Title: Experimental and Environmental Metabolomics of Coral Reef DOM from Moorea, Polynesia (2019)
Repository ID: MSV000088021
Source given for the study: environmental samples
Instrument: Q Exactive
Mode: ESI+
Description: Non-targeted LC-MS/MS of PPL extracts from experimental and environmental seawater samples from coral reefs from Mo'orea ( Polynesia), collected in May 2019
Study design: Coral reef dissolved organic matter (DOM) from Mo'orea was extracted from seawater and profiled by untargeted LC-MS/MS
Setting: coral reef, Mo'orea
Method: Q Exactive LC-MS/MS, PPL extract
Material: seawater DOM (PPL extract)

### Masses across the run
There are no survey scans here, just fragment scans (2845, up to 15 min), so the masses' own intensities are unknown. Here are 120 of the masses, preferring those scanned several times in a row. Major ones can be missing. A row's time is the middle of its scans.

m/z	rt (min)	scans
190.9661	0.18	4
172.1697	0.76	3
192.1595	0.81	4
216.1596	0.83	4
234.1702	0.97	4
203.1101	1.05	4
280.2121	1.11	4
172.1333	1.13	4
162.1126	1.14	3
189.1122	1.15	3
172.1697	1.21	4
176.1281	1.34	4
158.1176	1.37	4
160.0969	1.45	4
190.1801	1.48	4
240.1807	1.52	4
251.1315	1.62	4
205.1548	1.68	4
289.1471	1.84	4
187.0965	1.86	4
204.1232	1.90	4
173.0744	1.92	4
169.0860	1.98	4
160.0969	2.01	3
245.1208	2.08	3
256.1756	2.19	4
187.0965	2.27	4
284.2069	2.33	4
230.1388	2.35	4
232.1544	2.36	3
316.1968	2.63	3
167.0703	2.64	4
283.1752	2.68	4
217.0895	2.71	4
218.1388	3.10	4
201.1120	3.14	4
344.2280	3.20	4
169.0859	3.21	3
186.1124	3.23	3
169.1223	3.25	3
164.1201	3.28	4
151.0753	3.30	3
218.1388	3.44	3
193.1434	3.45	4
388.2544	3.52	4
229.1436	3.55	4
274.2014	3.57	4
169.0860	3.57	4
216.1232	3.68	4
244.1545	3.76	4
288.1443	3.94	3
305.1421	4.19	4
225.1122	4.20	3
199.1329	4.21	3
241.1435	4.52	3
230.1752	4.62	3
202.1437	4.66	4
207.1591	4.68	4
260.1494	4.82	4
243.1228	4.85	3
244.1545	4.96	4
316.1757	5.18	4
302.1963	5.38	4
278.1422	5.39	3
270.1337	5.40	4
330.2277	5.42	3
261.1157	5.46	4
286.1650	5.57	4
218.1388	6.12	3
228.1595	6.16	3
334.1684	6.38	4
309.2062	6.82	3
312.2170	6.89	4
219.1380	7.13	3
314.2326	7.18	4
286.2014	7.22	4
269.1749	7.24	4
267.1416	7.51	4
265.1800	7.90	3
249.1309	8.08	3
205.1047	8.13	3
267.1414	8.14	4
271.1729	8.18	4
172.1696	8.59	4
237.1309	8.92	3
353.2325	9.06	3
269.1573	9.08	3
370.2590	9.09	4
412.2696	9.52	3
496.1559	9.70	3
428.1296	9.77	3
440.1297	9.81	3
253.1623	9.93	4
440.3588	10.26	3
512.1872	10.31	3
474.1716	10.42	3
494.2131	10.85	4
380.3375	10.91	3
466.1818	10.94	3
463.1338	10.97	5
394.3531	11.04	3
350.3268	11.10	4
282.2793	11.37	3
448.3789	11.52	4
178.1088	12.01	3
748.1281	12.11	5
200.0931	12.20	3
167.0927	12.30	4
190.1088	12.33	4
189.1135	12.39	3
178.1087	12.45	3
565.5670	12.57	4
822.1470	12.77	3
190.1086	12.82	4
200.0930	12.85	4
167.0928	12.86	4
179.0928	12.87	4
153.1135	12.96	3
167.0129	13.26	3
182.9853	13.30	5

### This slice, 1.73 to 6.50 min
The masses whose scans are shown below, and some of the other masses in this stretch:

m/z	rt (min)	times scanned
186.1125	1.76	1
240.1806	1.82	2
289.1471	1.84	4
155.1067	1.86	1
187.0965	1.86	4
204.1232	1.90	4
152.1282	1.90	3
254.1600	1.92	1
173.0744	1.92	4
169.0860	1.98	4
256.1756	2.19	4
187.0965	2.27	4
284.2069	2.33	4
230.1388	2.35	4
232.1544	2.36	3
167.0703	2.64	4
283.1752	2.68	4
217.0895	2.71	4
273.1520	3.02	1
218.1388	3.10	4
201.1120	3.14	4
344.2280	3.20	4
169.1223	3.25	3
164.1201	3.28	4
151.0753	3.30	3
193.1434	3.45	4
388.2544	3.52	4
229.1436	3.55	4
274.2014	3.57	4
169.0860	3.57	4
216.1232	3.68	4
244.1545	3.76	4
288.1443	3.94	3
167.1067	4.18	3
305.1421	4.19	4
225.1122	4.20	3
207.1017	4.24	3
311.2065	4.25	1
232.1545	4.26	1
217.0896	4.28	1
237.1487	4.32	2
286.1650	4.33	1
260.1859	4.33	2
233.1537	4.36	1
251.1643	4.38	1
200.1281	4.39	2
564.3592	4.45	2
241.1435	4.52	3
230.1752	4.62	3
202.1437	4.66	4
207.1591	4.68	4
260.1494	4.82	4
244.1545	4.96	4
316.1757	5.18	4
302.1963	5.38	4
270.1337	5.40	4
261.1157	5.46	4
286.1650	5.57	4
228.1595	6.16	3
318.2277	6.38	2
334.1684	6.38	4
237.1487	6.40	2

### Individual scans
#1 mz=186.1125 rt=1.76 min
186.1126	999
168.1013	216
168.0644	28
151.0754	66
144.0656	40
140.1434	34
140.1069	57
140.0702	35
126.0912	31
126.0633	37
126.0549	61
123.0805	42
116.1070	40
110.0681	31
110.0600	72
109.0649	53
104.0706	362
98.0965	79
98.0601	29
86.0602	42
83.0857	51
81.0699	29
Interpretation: Ion formula C9H16NO3+; adduct and structure open. Confidence 1.00.
Assigned peaks: 186.1126: precursor | 168.1013: C9H14NO2+ | 151.0754: C9H11O2+ | 144.0656: C6H10NO3+ | 140.1069: C8H14NO+ | 140.0702: C7H10NO2+ | 126.0912: C7H12NO+ | 126.0549: C6H8NO2+ | 116.1070: C6H14NO+ | 110.0600: C6H8NO+ | 109.0649: C7H9O+ | 104.0706: C4H10NO2+ | 98.0965: C6H12N+ | 98.0601: C5H8NO+ | 86.0602: C4H8NO+ | 83.0857: C6H11+ | 81.0699: C6H9+

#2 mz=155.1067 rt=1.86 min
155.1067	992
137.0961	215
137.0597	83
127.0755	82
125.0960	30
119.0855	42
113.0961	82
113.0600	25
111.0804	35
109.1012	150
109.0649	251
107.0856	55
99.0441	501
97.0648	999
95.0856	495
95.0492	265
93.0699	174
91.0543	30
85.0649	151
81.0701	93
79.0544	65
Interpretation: Ion formula C9H15O2+; adduct and structure open. Confidence 1.00.
Assigned peaks: 155.1067: precursor | 137.0961: C9H13O+ | 127.0755: C7H11O2+ | 119.0855: C9H11+ | 113.0961: C7H13O+ | 109.1012: C8H13+ | 109.0649: C7H9O+ | 107.0856: C8H11+ | 99.0441: C5H7O2+ | 97.0648: C6H9O+ | 95.0856: C7H11+ | 95.0492: C6H7O+ | 93.0699: C7H9+ | 85.0649: C5H9O+ | 81.0701: C6H9+ | 79.0544: C6H7+

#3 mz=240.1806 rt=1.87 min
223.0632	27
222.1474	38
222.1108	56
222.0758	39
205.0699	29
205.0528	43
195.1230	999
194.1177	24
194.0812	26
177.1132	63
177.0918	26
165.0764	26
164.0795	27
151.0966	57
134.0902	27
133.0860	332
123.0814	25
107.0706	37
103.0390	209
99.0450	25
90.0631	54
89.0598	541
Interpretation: Likely formula C10H22O5 ([M+NH4]+, ion C10H26NO5+). Confidence 0.92. Likely class: Organooxygen compounds.
Assigned peaks: 195.1230: C8H19O5+ | 177.1132: C8H17O4+ | 151.0966: C6H15O4+ | 103.0390: C4H7O3+ | 89.0598: C4H9O2+
Ranked candidates for C10H22O5 [M+NH4]+: 3,6,9,12-Tetraoxatetradecan-1-ol, CCOCCOCCOCCOCCO, p=43% | not listed, p=57%

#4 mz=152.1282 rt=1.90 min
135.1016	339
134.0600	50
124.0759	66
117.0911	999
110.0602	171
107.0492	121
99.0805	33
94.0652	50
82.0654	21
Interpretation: Likely formula C6H14O3 ([M+NH4]+, ion C6H18NO3+). Confidence 0.99.
Assigned peaks: 135.1016: C6H15O3+ | 117.0911: C6H13O2+
Ranked candidates for C6H14O3 [M+NH4]+: Trimethylolpropane, CCC(CO)(CO)CO, p=25% | 1,1'-oxydi-2-propanol, CC(O)COCC(C)O, p=13% | 3-(3-hydroxypropoxy)propan-1-ol, OCCCOCCCO, p=3% | not listed, p=59%

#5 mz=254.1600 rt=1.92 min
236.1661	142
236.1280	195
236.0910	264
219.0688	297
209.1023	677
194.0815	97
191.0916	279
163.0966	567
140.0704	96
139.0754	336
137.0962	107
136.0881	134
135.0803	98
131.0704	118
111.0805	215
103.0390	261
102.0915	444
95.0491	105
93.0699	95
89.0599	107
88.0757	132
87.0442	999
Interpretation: Ion formula C10H24NO6+; adduct and structure open. Confidence 0.98.
Assigned peaks: 209.1023: C8H17O6+ | 191.0916: C8H15O5+ | 163.0966: C7H15O4+ | 139.0754: C8H11O2+ | 137.0962: C9H13O+ | 136.0881: C9H12O+• | 131.0704: C6H11O3+ | 111.0805: C7H11O+ | 103.0390: C4H7O3+ | 95.0491: C6H7O+ | 93.0699: C7H9+ | 89.0599: C4H9O2+ | 87.0442: C4H7O2+

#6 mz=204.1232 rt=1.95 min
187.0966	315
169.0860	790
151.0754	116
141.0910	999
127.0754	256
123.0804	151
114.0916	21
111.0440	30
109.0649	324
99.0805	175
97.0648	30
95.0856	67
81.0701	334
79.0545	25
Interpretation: Level 3: related to the [M+NH4]+ ion of gamma-Octanolactone, CCCCC1CCC(=O)O1, with +CO2 (+43.9898 Da). That gives C9H14O4 ([M+NH4]+). Probably a carboxyl group added; the site is not known. Treat the relationship as a lead only.
Assigned peaks: 187.0966: C9H15O4+ | 169.0860: C9H13O3+ | 151.0754: C9H11O2+ | 141.0910: C8H13O2+ | 127.0754: C7H11O2+ | 111.0440: C6H7O2+ | 81.0701: C6H9+ | 79.0545: C6H7+

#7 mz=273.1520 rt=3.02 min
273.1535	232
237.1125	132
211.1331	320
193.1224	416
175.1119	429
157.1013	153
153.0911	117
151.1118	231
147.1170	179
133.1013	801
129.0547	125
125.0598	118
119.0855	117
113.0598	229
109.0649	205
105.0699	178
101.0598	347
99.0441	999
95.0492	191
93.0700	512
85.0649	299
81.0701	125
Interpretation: Candidate ion formulas, none certain: C14H25O3S+ 0.84. Under C14H25O3S+: peaks explained: 211.1331 C12H19O3+, 193.1224 C12H17O2+, 175.1119 C12H15O+, 157.1013 C12H13+, 153.0911 C9H13O2+, 151.1118 C10H15O+, 147.1170 C11H15+, 129.0547 C6H9O3+, 125.0598 C7H9O2+, 119.0855 C9H11+, 113.0598 C6H9O2+, 109.0649 C7H9O+, 105.0699 C8H9+, 101.0598 C5H9O2+, 99.0441 C5H7O2+, 95.0492 C6H7O+, 93.0700 C7H9+, 85.0649 C5H9O+, 81.0701 C6H9+. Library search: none.

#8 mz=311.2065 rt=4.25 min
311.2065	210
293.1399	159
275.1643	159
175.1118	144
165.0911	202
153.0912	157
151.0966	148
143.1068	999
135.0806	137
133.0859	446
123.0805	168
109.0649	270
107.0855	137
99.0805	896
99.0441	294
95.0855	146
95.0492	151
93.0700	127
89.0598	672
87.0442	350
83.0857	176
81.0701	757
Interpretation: Likely formula C14H30O7 ([M+H]+, ion C14H31O7+). Confidence 0.93.
Assigned peaks: 311.2065: precursor | 165.0911: C10H13O2+ | 153.0912: C9H13O2+ | 151.0966: C6H15O4+ | 143.1068: C8H15O2+ | 109.0649: C7H9O+ | 107.0855: C8H11+ | 99.0805: C6H11O+ | 99.0441: C5H7O2+ | 95.0855: C7H11+ | 95.0492: C6H7O+ | 93.0700: C7H9+ | 89.0598: C4H9O2+ | 87.0442: C4H7O2+ | 83.0857: C6H11+ | 81.0701: C6H9+

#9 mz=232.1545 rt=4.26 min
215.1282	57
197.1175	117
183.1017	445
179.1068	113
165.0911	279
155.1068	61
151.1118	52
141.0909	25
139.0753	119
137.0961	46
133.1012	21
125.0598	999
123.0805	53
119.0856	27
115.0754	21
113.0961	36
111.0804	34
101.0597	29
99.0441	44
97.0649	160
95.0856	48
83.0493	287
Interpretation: Ion formula C11H22NO4+; adduct and structure open. Confidence 1.00.
Assigned peaks: 215.1282: C11H19O4+ | 197.1175: C11H17O3+ | 183.1017: C10H15O3+ | 179.1068: C11H15O2+ | 165.0911: C10H13O2+ | 155.1068: C9H15O2+ | 151.1118: C10H15O+ | 139.0753: C8H11O2+ | 137.0961: C9H13O+ | 125.0598: C7H9O2+ | 99.0441: C5H7O2+ | 97.0649: C6H9O+ | 95.0856: C7H11+ | 83.0493: C5H7O+

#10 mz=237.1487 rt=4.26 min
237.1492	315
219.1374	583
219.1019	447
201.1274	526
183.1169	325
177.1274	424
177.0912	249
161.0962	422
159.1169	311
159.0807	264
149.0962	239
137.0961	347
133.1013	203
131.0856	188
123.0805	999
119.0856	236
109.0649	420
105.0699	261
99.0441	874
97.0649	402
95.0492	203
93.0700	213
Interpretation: Ion formula C14H21O3+; adduct and structure open. Confidence 1.00.
Assigned peaks: 237.1492: precursor | 219.1374: C14H19O2+ | 201.1274: C14H17O+ | 183.1169: C14H15+ | 177.1274: C12H17O+ | 177.0912: C11H13O2+ | 161.0962: C11H13O+ | 159.1169: C12H15+ | 159.0807: C11H11O+ | 137.0961: C9H13O+ | 131.0856: C10H11+ | 119.0856: C9H11+ | 109.0649: C7H9O+ | 105.0699: C8H9+ | 99.0441: C5H7O2+ | 97.0649: C6H9O+ | 95.0492: C6H7O+ | 93.0700: C7H9+
Ranked candidates for C14H20O3 [M+H]+: CC(=O)C=C(C)C12OOC(C=C1C)CC2(C)C, p=18% | not listed, p=82%

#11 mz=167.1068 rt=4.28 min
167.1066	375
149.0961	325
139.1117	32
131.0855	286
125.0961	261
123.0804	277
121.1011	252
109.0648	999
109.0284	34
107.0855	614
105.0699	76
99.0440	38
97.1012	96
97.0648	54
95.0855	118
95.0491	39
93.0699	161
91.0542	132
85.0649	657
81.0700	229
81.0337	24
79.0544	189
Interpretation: Ion formula C10H15O2+; adduct and structure open. Confidence 1.00.
Assigned peaks: 167.1066: precursor | 131.0855: C10H11+ | 125.0961: C8H13O+ | 109.0648: C7H9O+ | 107.0855: C8H11+ | 105.0699: C8H9+ | 97.1012: C7H13+ | 97.0648: C6H9O+ | 95.0855: C7H11+ | 93.0699: C7H9+ | 91.0542: C7H7+ | 85.0649: C5H9O+ | 81.0700: C6H9+ | 79.0544: C6H7+

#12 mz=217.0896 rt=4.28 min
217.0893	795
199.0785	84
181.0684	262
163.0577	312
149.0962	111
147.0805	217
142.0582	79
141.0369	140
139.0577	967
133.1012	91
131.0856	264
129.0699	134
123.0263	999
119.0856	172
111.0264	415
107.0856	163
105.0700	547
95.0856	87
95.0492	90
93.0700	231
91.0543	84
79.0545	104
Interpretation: Ion formula probably C10H17O3S+. Confidence 0.51.
Assigned peaks: 217.0893: precursor | 199.0785: C10H15O2S+ | 181.0684: C10H13OS+ | 163.0577: C10H11S+ | 147.0805: C10H11O+ | 141.0369: C7H9OS+ | 139.0577: C8H11S+ | 131.0856: C10H11+ | 129.0699: C10H9+ | 123.0263: C7H7S+ | 119.0856: C9H11+ | 111.0264: C6H7S+ | 107.0856: C8H11+ | 105.0700: C8H9+ | 95.0856: C7H11+ | 95.0492: C6H7O+ | 93.0700: C7H9+ | 91.0543: C7H7+ | 79.0545: C6H7+

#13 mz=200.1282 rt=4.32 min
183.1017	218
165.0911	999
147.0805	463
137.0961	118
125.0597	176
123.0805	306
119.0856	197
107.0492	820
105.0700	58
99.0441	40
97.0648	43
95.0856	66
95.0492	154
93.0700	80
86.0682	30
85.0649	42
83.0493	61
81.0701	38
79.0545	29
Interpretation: Ion formula C10H18NO3+; adduct and structure open. Confidence 1.00.
Assigned peaks: 183.1017: C10H15O3+ | 165.0911: C10H13O2+ | 147.0805: C10H11O+ | 137.0961: C9H13O+ | 125.0597: C7H9O2+ | 119.0856: C9H11+ | 107.0492: C7H7O+ | 105.0700: C8H9+ | 99.0441: C5H7O2+ | 97.0648: C6H9O+ | 95.0856: C7H11+ | 95.0492: C6H7O+ | 93.0700: C7H9+ | 85.0649: C5H9O+ | 83.0493: C5H7O+

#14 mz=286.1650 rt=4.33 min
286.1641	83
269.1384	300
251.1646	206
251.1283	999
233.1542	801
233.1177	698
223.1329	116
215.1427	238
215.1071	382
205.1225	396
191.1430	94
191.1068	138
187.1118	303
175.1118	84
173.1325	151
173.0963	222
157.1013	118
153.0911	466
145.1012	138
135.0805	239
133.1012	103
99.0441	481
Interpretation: Likely formula C14H20O5 ([M+NH4]+, ion C14H24NO5+). Confidence 0.97.
Assigned peaks: 286.1641: precursor | 269.1384: C14H21O5+ | 251.1283: C14H19O4+ | 233.1177: C14H17O3+ | 223.1329: C13H19O3+ | 215.1071: C14H15O2+ | 205.1225: C13H17O2+ | 191.1430: C13H19O+ | 191.1068: C12H15O2+ | 187.1118: C13H15O+ | 175.1118: C12H15O+ | 173.1325: C13H17+ | 173.0963: C12H13O+ | 157.1013: C12H13+ | 153.0911: C9H13O2+ | 99.0441: C5H7O2+

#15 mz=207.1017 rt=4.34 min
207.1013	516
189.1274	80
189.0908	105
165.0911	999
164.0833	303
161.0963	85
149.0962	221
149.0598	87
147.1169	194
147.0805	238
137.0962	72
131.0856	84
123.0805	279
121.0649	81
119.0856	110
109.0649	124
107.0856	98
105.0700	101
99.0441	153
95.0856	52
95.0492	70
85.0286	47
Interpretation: Ion formula C12H15O3+; adduct and structure open. Confidence 1.00.
Assigned peaks: 207.1013: precursor | 189.0908: C12H13O2+ | 165.0911: C10H13O2+ | 164.0833: C10H12O2+• | 161.0963: C11H13O+ | 149.0598: C9H9O2+ | 147.0805: C10H11O+ | 137.0962: C9H13O+ | 131.0856: C10H11+ | 121.0649: C8H9O+ | 119.0856: C9H11+ | 109.0649: C7H9O+ | 107.0856: C8H11+ | 105.0700: C8H9+ | 99.0441: C5H7O2+ | 95.0856: C7H11+ | 95.0492: C6H7O+ | 85.0286: C4H5O2+

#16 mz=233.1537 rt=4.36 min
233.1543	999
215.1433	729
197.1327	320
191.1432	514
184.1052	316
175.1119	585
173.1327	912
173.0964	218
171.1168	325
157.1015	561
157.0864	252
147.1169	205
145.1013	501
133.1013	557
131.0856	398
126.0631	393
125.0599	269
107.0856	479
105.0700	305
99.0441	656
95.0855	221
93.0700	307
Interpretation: Ion formula C15H21O2+; adduct and structure open. Confidence 1.00.
Assigned peaks: 233.1543: precursor | 215.1433: C15H19O+ | 197.1327: C15H17+ | 191.1432: C13H19O+ | 175.1119: C12H15O+ | 173.1327: C13H17+ | 173.0964: C12H13O+ | 171.1168: C13H15+ | 157.1015: C12H13+ | 147.1169: C11H15+ | 131.0856: C10H11+ | 125.0599: C7H9O2+ | 107.0856: C8H11+ | 105.0700: C8H9+ | 99.0441: C5H7O2+ | 95.0855: C7H11+ | 93.0700: C7H9+

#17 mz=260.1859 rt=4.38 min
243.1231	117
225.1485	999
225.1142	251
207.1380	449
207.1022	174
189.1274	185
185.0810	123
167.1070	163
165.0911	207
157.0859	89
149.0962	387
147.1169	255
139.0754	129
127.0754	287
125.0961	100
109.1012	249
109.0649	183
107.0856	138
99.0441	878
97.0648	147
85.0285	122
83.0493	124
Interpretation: Likely formula C13H22O4 ([M+NH4]+, ion C13H26NO4+). Confidence 0.99.
Assigned peaks: 225.1485: C13H21O3+ | 207.1380: C13H19O2+ | 189.1274: C13H17O+ | 167.1070: C10H15O2+ | 165.0911: C10H13O2+ | 157.0859: C8H13O3+ | 147.1169: C11H15+ | 139.0754: C8H11O2+ | 127.0754: C7H11O2+ | 125.0961: C8H13O+ | 109.1012: C8H13+ | 109.0649: C7H9O+ | 107.0856: C8H11+ | 99.0441: C5H7O2+ | 97.0648: C6H9O+ | 85.0285: C4H5O2+ | 83.0493: C5H7O+

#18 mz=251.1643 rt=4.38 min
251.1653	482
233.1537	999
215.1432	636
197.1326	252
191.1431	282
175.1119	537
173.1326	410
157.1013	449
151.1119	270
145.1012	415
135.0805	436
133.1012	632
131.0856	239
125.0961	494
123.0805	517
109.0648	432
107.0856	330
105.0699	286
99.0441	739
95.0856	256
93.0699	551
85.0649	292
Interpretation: Ion formula C15H23O3+; adduct and structure open. Confidence 1.00.
Assigned peaks: 251.1653: precursor | 233.1537: C15H21O2+ | 215.1432: C15H19O+ | 197.1326: C15H17+ | 191.1431: C13H19O+ | 175.1119: C12H15O+ | 173.1326: C13H17+ | 157.1013: C12H13+ | 151.1119: C10H15O+ | 131.0856: C10H11+ | 125.0961: C8H13O+ | 109.0648: C7H9O+ | 107.0856: C8H11+ | 105.0699: C8H9+ | 99.0441: C5H7O2+ | 95.0856: C7H11+ | 93.0699: C7H9+ | 85.0649: C5H9O+

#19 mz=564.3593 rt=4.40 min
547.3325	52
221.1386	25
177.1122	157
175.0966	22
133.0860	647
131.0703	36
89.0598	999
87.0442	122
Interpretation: Level 2: dodecaethylene glycol | C24H50O13 | [M+NH4]+ | OCCOCCOCCOCCOCCOCCOCCOCCOCCOCCOCCOCCO Stereochemistry is not determined. Compound class: Organic oxygen compounds / Organooxygen compounds.
Assigned peaks: 547.3325: C24H51O13+ | 221.1386: C10H21O5+ (*CCOCCOCCOCCOCCO) | 177.1122: C8H17O4+ (*CCOCCOCCOCCO) | 175.0966: C8H15O4+ | 131.0703: C6H11O3+ | 89.0598: C4H9O2+ (*CCOCCO) | 87.0442: C4H7O2+

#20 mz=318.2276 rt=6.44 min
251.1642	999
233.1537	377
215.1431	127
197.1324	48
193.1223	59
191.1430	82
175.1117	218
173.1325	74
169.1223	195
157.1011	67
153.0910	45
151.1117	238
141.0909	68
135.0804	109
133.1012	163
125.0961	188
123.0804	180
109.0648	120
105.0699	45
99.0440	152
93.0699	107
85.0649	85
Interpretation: Likely formula C16H28O5 ([M+NH4]+, ion C16H32NO5+). Confidence 0.91.
Assigned peaks: 251.1642: C15H23O3+ | 233.1537: C15H21O2+ | 215.1431: C15H19O+ | 191.1430: C13H19O+ | 173.1325: C13H17+ | 169.1223: C10H17O2+ | 157.1011: C12H13+ | 153.0910: C9H13O2+ | 151.1117: C10H15O+ | 141.0909: C8H13O2+ | 125.0961: C8H13O+ | 109.0648: C7H9O+ | 105.0699: C8H9+ | 99.0440: C5H7O2+ | 93.0699: C7H9+ | 85.0649: C5H9O+

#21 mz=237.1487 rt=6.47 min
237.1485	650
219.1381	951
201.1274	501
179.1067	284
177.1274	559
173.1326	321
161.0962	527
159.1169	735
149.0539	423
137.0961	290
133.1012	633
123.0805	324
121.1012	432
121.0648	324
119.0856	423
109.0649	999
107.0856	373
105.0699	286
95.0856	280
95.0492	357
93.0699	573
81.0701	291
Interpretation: Ion formula C14H21O3+; adduct and structure open. Confidence 1.00.
Assigned peaks: 237.1485: precursor | 219.1381: C14H19O2+ | 201.1274: C14H17O+ | 179.1067: C11H15O2+ | 177.1274: C12H17O+ | 173.1326: C13H17+ | 161.0962: C11H13O+ | 159.1169: C12H15+ | 137.0961: C9H13O+ | 121.0648: C8H9O+ | 119.0856: C9H11+ | 109.0649: C7H9O+ | 107.0856: C8H11+ | 105.0699: C8H9+ | 95.0856: C7H11+ | 95.0492: C6H7O+ | 93.0699: C7H9+ | 81.0701: C6H9+

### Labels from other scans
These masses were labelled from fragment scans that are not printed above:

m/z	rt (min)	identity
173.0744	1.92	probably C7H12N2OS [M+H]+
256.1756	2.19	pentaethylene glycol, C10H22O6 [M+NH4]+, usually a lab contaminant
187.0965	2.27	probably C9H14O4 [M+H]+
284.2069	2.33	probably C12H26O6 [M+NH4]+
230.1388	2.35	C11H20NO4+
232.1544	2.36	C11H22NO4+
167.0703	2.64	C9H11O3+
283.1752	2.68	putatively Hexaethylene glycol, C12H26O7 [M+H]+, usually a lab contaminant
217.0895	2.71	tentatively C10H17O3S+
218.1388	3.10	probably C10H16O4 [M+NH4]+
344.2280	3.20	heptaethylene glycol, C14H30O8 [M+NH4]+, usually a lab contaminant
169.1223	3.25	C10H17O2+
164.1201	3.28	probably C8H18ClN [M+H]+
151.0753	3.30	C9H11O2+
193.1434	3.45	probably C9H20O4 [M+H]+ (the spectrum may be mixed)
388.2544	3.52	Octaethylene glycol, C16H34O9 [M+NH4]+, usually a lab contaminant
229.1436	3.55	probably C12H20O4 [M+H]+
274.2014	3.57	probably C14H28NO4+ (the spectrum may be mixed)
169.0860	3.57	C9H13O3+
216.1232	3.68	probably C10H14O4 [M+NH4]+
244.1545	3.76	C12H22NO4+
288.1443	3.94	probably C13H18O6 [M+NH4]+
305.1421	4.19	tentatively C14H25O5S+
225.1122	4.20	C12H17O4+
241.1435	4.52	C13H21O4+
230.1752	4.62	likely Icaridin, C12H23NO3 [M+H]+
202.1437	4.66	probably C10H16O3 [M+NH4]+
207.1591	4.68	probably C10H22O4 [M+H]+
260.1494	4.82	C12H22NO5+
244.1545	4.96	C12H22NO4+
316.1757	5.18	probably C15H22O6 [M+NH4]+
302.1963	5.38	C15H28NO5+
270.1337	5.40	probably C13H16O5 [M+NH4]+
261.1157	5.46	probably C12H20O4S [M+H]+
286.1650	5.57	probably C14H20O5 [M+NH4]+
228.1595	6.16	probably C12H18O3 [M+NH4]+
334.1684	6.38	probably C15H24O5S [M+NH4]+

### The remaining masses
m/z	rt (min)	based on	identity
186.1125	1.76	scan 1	C9H16NO3+
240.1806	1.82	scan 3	probably C10H22O5 [M+NH4]+
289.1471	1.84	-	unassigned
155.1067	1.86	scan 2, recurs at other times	C9H15O2+ (perhaps background, or a peak's tail)
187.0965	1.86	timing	probably [M+H]+ of the molecule that gives 204.1232 (C9H14O4)
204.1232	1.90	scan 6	probably C9H14O4 [M+NH4]+
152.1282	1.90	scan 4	probably C6H14O3 [M+NH4]+
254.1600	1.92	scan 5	C10H24NO6+
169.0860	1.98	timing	probably [M+H-H2O]+ of the molecule that gives 204.1232 (C9H14O4)
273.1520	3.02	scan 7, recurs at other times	unassigned (perhaps background, or a peak's tail)
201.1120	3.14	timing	probably [M+H]+ of the molecule that gives 218.1388 (C10H16O4)
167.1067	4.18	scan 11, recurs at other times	C10H15O2+ (perhaps background, or a peak's tail)
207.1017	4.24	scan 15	C12H15O3+
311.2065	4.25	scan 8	probably C14H30O7 [M+H]+
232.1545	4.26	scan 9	C11H22NO4+
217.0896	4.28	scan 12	tentatively C10H17O3S+
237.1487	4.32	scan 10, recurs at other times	C14H21O3+ (perhaps background, or a peak's tail)
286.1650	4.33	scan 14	probably C14H20O5 [M+NH4]+
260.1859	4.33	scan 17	probably C13H22O4 [M+NH4]+
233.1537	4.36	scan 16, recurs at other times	C15H21O2+ (perhaps background, or a peak's tail)
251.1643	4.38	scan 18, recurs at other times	C15H23O3+ (perhaps background, or a peak's tail)
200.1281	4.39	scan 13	C10H18NO3+
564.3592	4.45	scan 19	putatively dodecaethylene glycol, C24H50O13 [M+NH4]+, usually a lab contaminant
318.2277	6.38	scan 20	probably C16H28O5 [M+NH4]+
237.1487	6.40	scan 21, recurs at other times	C14H21O3+ (perhaps background, or a peak's tail)

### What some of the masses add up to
- At 1.90 min, 3 masses probably come from one molecule, C9H14O4: 204.1232 [M+NH4]+, 187.0965 [M+H]+ and 169.0860 [M+H-H2O]+.
- At 3.10 min, 2 masses probably come from one molecule, C10H16O4: 218.1388 [M+NH4]+ and 201.1120 [M+H]+.